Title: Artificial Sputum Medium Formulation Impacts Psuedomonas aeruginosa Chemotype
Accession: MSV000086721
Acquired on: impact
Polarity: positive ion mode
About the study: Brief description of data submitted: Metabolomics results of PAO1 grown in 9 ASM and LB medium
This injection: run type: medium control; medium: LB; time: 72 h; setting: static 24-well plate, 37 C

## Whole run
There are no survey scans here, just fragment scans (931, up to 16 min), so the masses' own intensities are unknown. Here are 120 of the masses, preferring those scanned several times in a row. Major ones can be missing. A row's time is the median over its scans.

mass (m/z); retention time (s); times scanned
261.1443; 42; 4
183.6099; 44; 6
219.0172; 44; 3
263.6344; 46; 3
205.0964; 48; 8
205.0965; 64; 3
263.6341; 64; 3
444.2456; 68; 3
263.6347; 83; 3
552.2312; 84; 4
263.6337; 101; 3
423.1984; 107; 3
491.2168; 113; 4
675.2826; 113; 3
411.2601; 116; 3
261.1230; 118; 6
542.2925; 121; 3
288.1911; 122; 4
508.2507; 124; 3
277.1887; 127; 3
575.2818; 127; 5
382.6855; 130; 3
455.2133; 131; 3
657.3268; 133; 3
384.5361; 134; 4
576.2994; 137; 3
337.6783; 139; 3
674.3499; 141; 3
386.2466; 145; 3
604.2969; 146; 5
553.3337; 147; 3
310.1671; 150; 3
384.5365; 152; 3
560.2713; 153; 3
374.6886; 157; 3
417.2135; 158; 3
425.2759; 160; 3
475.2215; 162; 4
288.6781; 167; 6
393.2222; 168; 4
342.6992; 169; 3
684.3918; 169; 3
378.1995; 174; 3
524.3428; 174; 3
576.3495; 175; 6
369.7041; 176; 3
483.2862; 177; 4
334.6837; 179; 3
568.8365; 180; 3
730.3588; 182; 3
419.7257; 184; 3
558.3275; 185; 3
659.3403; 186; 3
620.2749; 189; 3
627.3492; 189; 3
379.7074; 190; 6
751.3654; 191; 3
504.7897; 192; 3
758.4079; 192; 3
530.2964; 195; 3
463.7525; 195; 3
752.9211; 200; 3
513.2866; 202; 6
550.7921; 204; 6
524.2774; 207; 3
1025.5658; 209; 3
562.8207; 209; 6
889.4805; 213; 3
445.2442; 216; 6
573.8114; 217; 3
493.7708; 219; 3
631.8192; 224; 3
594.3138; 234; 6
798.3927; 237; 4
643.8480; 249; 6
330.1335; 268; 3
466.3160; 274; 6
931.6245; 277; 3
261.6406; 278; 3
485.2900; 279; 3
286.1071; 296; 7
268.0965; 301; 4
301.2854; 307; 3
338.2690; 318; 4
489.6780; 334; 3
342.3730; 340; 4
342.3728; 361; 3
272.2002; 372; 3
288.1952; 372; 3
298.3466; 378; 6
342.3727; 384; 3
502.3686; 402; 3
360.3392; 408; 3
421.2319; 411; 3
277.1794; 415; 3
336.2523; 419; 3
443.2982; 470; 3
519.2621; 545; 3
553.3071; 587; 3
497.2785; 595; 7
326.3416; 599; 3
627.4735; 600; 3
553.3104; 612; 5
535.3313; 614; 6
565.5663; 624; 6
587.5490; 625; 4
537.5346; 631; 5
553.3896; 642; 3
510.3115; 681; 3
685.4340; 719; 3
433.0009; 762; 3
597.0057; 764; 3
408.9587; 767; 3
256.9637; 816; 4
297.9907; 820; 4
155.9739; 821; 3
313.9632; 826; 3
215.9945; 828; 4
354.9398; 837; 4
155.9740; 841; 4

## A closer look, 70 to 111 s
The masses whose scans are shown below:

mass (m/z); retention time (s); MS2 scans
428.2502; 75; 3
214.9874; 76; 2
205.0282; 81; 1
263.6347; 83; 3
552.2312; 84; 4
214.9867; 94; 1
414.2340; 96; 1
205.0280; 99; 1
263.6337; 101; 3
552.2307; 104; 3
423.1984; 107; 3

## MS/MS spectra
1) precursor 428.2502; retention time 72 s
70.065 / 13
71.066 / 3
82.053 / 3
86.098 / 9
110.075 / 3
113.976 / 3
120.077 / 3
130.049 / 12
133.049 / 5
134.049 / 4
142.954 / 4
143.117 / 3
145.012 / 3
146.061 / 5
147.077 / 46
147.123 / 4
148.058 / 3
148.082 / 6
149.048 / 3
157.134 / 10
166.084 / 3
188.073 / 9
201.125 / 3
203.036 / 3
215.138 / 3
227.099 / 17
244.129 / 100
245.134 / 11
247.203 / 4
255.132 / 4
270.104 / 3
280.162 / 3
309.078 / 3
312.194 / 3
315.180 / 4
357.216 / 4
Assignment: Likely formula C19H33N5O6 ([M+H]+, ion C19H34N5O6+). This scan alone may not settle the call.
Peak formulas, by exact mass: 244.129: C10H18N3O4+; 227.099: C5H15N4O6+; 157.134: C8H17N2O+; 147.123: C5H15N4O+; 147.077: C5H11N2O3+; 146.061: C9H8NO+; 133.049: C5H9O4+; 130.049: C5H8NO3+; 86.098: C5H12N+; 70.065: C4H8N+
Structure candidates for C19H33N5O6 [M+H]+, most likely first: CCC(C)C(NC(=O)C(C)N)C(=O)N1CCCC1C(=O)NC(CCC(N)=O)C(=O)O (in silico) (0.07); CC(C)CC(NC(=O)C(C)N)C(=O)N1CCCC1C(=O)NC(CCC(N)=O)C(=O)O (in silico) (0.04); none of these (0.89)

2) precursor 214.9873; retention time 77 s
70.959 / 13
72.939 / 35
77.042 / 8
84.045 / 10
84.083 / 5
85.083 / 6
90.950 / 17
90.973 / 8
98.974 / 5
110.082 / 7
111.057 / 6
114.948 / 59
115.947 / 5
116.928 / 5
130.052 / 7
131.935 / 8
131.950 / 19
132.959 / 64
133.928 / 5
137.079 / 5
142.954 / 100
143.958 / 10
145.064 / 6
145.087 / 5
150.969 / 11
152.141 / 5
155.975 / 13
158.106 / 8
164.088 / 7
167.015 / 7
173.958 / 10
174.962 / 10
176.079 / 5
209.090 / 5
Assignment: Likely inorganic or metal-containing ion.

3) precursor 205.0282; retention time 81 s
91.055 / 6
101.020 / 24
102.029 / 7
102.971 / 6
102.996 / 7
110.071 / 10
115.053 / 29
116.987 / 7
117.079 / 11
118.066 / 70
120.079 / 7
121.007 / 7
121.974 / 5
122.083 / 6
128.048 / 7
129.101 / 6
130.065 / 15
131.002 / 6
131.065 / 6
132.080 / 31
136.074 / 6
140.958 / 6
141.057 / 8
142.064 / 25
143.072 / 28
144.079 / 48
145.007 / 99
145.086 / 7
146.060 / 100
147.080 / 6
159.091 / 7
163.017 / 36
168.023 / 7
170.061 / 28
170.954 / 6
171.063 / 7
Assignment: Likely calcium adduct ion: CaC8H9N2O2+.

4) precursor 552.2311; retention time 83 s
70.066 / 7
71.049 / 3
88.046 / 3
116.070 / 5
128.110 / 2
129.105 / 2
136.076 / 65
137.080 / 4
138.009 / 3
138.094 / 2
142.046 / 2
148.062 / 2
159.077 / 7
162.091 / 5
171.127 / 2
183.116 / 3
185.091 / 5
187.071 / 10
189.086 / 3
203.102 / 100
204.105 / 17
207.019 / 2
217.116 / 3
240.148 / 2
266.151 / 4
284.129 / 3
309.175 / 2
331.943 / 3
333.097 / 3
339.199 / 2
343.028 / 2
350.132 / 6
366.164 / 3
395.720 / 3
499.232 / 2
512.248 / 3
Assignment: [M+H]+ of C24H33N5O10; a weak lead is CC(NC(=O)C(N)CC(=O)O)C(=O)NC(Cc1ccc(O)cc1)C(=O)N1CCCC1C(=O)NC(CO)C(=O)O or something close to it. Class: Polypeptides.
Peak formulas, by exact mass: 203.102: C8H15N2O4+; 187.071: C7H11N2O4+; 185.091: C8H13N2O3+; 162.091: C10H12NO+; 159.077: C6H11N2O3+; 136.076: C8H10NO+; 116.070: C5H10NO2+; 70.066: C4H8N+
Structure candidates for C24H33N5O10 [M+H]+, most likely first: CC(NC(=O)C(N)CC(=O)O)C(=O)NC(Cc1ccc(O)cc1)C(=O)N1CCCC1C(=O)NC(CO)C(=O)O (0.23); NCC(=O)NC(CCC(=O)O)C(=O)NC(Cc1ccc(O)cc1)C(=O)N1CCCC1C(=O)NC(CO)C(=O)O (in silico) (0.03); none of these (0.74)

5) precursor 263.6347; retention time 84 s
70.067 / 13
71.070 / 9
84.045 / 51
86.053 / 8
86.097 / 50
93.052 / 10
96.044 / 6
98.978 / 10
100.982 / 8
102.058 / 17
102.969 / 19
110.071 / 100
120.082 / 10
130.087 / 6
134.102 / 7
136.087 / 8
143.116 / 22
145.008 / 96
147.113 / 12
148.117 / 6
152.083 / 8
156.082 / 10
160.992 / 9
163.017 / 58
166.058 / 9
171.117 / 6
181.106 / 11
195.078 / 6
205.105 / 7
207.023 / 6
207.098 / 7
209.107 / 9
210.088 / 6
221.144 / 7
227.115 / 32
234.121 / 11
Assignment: No formula scored well. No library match.

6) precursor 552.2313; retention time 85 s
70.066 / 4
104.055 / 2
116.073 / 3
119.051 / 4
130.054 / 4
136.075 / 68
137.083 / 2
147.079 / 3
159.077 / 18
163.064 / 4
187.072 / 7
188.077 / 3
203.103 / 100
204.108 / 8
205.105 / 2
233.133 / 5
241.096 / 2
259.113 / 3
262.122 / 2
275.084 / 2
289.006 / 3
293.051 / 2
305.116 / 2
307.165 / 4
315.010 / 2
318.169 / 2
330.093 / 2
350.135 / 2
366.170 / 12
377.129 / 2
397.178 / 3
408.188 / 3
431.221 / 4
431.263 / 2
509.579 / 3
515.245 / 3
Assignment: [M+H]+ of C24H33N5O10; a weak lead is CC(NC(=O)C(N)CC(=O)O)C(=O)NC(Cc1ccc(O)cc1)C(=O)N1CCCC1C(=O)NC(CO)C(=O)O or something close to it. Class: Polypeptides.
Peak formulas, by exact mass: 366.170: C22H24NO4+; 233.133: C18H17+; 203.103: C8H15N2O4+; 187.072: C7H11N2O4+; 159.077: C6H11N2O3+; 136.075: C8H10NO+
Structure candidates for C24H33N5O10 [M+H]+, most likely first: CC(NC(=O)C(N)CC(=O)O)C(=O)NC(Cc1ccc(O)cc1)C(=O)N1CCCC1C(=O)NC(CO)C(=O)O (0.24); NCC(=O)NC(CCC(=O)O)C(=O)NC(Cc1ccc(O)cc1)C(=O)N1CCCC1C(=O)NC(CO)C(=O)O (in silico) (0.03); none of these (0.73)

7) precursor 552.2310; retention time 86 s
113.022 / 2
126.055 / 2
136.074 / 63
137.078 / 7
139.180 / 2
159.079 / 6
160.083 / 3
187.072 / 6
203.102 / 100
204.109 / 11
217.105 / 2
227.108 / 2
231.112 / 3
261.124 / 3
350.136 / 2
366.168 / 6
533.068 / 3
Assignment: [M+H]+ of C24H33N5O10; a weak lead is CC(NC(=O)C(N)CC(=O)O)C(=O)NC(Cc1ccc(O)cc1)C(=O)N1CCCC1C(=O)NC(CO)C(=O)O or something close to it. Class: Polypeptides.
Peak formulas, by exact mass: 204.109: C6H14N5O3+; 203.102: C8H15N2O4+; 187.072: C7H11N2O4+
Structure candidates for C24H33N5O10 [M+H]+, most likely first: CC(NC(=O)C(N)CC(=O)O)C(=O)NC(Cc1ccc(O)cc1)C(=O)N1CCCC1C(=O)NC(CO)C(=O)O (0.24); NCC(=O)NC(CCC(=O)O)C(=O)NC(Cc1ccc(O)cc1)C(=O)N1CCCC1C(=O)NC(CO)C(=O)O (in silico) (0.03); none of these (0.73)

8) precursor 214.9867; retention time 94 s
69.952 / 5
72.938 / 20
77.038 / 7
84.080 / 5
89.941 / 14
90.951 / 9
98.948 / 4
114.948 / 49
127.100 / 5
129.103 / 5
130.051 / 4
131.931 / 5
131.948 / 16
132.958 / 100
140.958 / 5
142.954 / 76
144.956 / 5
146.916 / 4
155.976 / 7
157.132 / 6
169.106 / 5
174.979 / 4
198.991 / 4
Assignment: Likely inorganic or metal-containing ion.

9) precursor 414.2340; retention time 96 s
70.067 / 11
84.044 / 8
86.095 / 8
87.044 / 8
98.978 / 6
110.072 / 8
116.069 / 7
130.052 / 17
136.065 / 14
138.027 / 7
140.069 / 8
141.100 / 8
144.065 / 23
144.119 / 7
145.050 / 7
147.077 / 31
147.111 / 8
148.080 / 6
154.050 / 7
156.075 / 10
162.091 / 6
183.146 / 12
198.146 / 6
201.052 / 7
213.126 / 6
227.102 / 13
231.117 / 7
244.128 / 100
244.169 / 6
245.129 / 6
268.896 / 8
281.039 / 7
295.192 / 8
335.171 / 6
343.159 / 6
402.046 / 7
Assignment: Best ion formula, uncertain: C18H32N5O6+.
Peak formulas, by exact mass: 343.159: C14H23N4O6+ (C4H9N lost); 335.171: C16H23N4O4+; 244.169: C16H22NO+; 244.128: C10H18N3O4+; 227.102: C10H15N2O4+; 213.126: C15H17O+; 162.091: C10H12NO+; 154.050: C7H8NO3+; 147.077: C5H11N2O3+; 144.065: C6H10NO3+; 140.069: C7H10NO2+; 110.072: C5H8N3+; 87.044: C4H7O2+; 86.095: C5H12N+; 84.044: C4H6NO+

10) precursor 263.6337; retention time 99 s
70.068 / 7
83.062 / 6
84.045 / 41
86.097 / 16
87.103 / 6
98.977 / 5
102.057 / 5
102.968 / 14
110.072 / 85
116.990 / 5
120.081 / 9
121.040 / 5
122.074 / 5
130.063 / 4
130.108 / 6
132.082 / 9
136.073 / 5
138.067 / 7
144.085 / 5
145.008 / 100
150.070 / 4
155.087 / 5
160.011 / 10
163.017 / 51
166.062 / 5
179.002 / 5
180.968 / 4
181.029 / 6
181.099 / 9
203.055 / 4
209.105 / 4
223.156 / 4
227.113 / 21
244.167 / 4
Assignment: No formula scored well. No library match.

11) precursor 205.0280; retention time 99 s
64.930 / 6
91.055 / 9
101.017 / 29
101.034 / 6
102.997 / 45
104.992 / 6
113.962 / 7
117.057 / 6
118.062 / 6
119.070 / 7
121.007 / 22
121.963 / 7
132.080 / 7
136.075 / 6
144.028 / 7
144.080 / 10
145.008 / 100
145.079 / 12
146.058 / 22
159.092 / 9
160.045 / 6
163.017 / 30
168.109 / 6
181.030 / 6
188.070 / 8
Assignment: Losses from the precursor: C2H2O to 163.017, C2H4O2 to 145.008. By mass alone: 91.055 C7H7+. No formula scored well. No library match.

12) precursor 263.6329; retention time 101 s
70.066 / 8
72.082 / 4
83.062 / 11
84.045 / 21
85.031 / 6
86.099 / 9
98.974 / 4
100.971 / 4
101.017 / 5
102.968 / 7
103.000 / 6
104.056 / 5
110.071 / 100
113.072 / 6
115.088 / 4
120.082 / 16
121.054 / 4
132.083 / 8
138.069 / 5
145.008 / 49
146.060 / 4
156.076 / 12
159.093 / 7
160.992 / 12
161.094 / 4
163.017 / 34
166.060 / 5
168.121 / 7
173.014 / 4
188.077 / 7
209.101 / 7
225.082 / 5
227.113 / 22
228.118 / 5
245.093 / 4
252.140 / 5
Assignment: No formula scored well. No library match.

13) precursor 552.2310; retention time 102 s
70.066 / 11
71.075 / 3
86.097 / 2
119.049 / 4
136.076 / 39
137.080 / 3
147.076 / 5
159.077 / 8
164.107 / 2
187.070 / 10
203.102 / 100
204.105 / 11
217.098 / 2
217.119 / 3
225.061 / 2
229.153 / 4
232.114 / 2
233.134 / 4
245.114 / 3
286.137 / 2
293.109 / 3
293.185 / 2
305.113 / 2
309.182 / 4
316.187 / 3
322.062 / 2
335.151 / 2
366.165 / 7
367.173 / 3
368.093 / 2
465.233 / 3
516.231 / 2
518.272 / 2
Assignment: [M+H]+ of C24H33N5O10; a weak lead is CC(NC(=O)C(N)CC(=O)O)C(=O)NC(Cc1ccc(O)cc1)C(=O)N1CCCC1C(=O)NC(CO)C(=O)O or something close to it. Class: Polypeptides.
Peak formulas, by exact mass: 366.165: C17H24N3O6+; 203.102: C8H15N2O4+; 187.070: C7H11N2O4+; 159.077: C6H11N2O3+; 147.076: C5H11N2O3+; 136.076: C8H10NO+
Structure candidates for C24H33N5O10 [M+H]+, most likely first: CC(NC(=O)C(N)CC(=O)O)C(=O)NC(Cc1ccc(O)cc1)C(=O)N1CCCC1C(=O)NC(CO)C(=O)O (0.24); NCC(=O)NC(CCC(=O)O)C(=O)NC(Cc1ccc(O)cc1)C(=O)N1CCCC1C(=O)NC(CO)C(=O)O (in silico) (0.03); none of these (0.73)

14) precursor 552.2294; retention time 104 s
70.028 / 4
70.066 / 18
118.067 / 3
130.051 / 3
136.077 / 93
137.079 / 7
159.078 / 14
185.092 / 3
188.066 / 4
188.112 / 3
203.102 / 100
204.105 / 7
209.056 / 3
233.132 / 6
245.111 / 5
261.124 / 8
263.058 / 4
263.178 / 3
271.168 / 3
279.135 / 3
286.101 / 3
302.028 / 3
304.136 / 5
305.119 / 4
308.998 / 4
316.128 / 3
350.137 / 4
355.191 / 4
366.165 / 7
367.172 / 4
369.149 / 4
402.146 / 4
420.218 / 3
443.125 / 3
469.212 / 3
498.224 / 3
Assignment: [M+H]+ of C24H33N5O10; a weak lead is CC(NC(=O)C(N)CC(=O)O)C(=O)NC(Cc1ccc(O)cc1)C(=O)N1CCCC1C(=O)NC(CO)C(=O)O or something close to it. Class: Polypeptides.
Peak formulas, by exact mass: 366.165: C17H24N3O6+; 261.124: C14H17N2O3+; 233.132: C18H17+; 203.102: C8H15N2O4+; 188.066: C6H10N3O4+; 136.077: C8H10NO+; 70.066: C4H8N+
Structure candidates for C24H33N5O10 [M+H]+, most likely first: CC(NC(=O)C(N)CC(=O)O)C(=O)NC(Cc1ccc(O)cc1)C(=O)N1CCCC1C(=O)NC(CO)C(=O)O (0.24); NCC(=O)NC(CCC(=O)O)C(=O)NC(Cc1ccc(O)cc1)C(=O)N1CCCC1C(=O)NC(CO)C(=O)O (in silico) (0.03); none of these (0.73)

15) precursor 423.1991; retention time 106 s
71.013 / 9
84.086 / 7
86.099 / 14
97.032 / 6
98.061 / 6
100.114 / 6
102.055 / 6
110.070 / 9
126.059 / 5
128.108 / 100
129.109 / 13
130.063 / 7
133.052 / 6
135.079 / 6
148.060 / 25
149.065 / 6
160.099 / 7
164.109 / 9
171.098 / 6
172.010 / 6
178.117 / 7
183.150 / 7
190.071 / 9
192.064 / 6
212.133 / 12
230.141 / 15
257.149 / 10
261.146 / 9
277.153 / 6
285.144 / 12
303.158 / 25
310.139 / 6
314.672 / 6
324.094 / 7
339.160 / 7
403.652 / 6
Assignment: Best ion formula, uncertain: C17H31N2O10+. This scan alone may not settle the call.
Peak formulas, by exact mass: 285.144: C13H21N2O5+; 277.153: C15H21N2O3+; 261.146: C16H21O3+; 257.149: C12H21N2O4+; 192.064: C10H10NO3+; 190.071: C7H12NO5+; 148.060: C5H10NO4+; 128.108: C7H14NO+; 102.055: C4H8NO2+; 71.013: C3H3O2+

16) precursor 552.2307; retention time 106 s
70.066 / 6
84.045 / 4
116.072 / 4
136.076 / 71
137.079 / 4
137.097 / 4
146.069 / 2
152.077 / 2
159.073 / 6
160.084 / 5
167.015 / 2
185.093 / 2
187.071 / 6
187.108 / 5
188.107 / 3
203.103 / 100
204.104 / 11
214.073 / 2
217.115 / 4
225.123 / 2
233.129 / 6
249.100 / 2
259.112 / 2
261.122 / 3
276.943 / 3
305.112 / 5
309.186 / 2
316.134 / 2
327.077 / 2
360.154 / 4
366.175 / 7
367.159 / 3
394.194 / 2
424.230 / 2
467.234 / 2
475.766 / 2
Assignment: [M+H]+ of C24H33N5O10; a weak lead is CC(NC(=O)C(N)CC(=O)O)C(=O)NC(Cc1ccc(O)cc1)C(=O)N1CCCC1C(=O)NC(CO)C(=O)O or something close to it. Class: Polypeptides.
Peak formulas, by exact mass: 305.112: C15H17N2O5+; 233.129: C13H17N2O2+; 203.103: C8H15N2O4+; 187.108: C8H15N2O3+; 187.071: C7H11N2O4+; 137.097: C9H13O+; 136.076: C8H10NO+
Structure candidates for C24H33N5O10 [M+H]+, most likely first: CC(NC(=O)C(N)CC(=O)O)C(=O)NC(Cc1ccc(O)cc1)C(=O)N1CCCC1C(=O)NC(CO)C(=O)O (0.23); NCC(=O)NC(CCC(=O)O)C(=O)NC(Cc1ccc(O)cc1)C(=O)N1CCCC1C(=O)NC(CO)C(=O)O (in silico) (0.03); none of these (0.74)

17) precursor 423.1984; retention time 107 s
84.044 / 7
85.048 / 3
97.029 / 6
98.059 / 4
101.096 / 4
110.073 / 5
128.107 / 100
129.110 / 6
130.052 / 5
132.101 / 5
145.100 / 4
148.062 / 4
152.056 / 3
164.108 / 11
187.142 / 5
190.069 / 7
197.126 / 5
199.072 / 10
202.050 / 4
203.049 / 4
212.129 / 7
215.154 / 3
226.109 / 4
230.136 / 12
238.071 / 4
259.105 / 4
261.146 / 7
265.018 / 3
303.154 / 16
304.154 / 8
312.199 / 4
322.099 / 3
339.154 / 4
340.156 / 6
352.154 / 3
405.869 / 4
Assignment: Best ion formula, uncertain: C17H31N2O10+. This scan alone may not settle the call.
Peak formulas, by exact mass: 339.154: C16H23N2O6+; 303.154: C13H23N2O6+; 212.129: C11H18NO3+; 202.050: C11H8NO3+; 199.072: C8H11N2O4+; 197.126: C10H17N2O2+; 190.069: C7H12NO5+; 145.100: C11H13+; 132.101: C6H14NO2+; 128.107: C7H14NO+; 101.096: C6H13O+; 97.029: C5H5O2+; 84.044: C4H6NO+

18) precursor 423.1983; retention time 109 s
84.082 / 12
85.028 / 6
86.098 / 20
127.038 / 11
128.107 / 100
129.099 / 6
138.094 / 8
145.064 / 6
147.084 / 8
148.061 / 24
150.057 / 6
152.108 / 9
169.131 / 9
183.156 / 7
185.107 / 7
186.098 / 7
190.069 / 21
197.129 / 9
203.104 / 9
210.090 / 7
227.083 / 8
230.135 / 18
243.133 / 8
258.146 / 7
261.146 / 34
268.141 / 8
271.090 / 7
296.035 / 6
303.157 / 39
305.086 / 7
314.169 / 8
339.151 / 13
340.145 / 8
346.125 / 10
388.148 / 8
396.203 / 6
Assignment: Best ion formula, uncertain: C17H31N2O10+. This scan alone may not settle the call.
Peak formulas, by exact mass: 305.086: C12H17O9+; 261.146: C11H21N2O5+; 243.133: C11H19N2O4+; 227.083: C13H11N2O2+; 210.090: C14H12NO+; 197.129: C10H17N2O2+; 190.069: C7H12NO5+; 185.107: C12H13N2+; 152.108: C9H14NO+; 148.061: C5H10NO4+; 145.064: C10H9O+; 128.107: C7H14NO+; 127.038: C6H7O3+; 85.028: C4H5O2+

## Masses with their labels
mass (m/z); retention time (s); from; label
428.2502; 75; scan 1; probably C19H33N5O6 [M+H]+
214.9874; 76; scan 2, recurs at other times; probably an inorganic or metal-containing ion (perhaps background, or a peak's tail)
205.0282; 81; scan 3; probably a calcium adduct ion
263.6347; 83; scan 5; unknown
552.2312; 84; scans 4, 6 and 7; tentatively CC(NC(=O)C(N)CC(=O)O)C(=O)NC(Cc1ccc(O)cc1)C(=O)N1CCCC1C(=O)NC(CO)C(=O)O or an isomer, C24H33N5O10 [M+H]+
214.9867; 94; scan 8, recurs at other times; probably an inorganic or metal-containing ion (perhaps background, or a peak's tail)
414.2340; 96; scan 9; tentatively C18H32N5O6+
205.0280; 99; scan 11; unknown
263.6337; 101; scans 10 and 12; unknown
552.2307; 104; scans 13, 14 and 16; tentatively CC(NC(=O)C(N)CC(=O)O)C(=O)NC(Cc1ccc(O)cc1)C(=O)N1CCCC1C(=O)NC(CO)C(=O)O or an isomer, C24H33N5O10 [M+H]+
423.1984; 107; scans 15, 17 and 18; tentatively C17H31N2O10+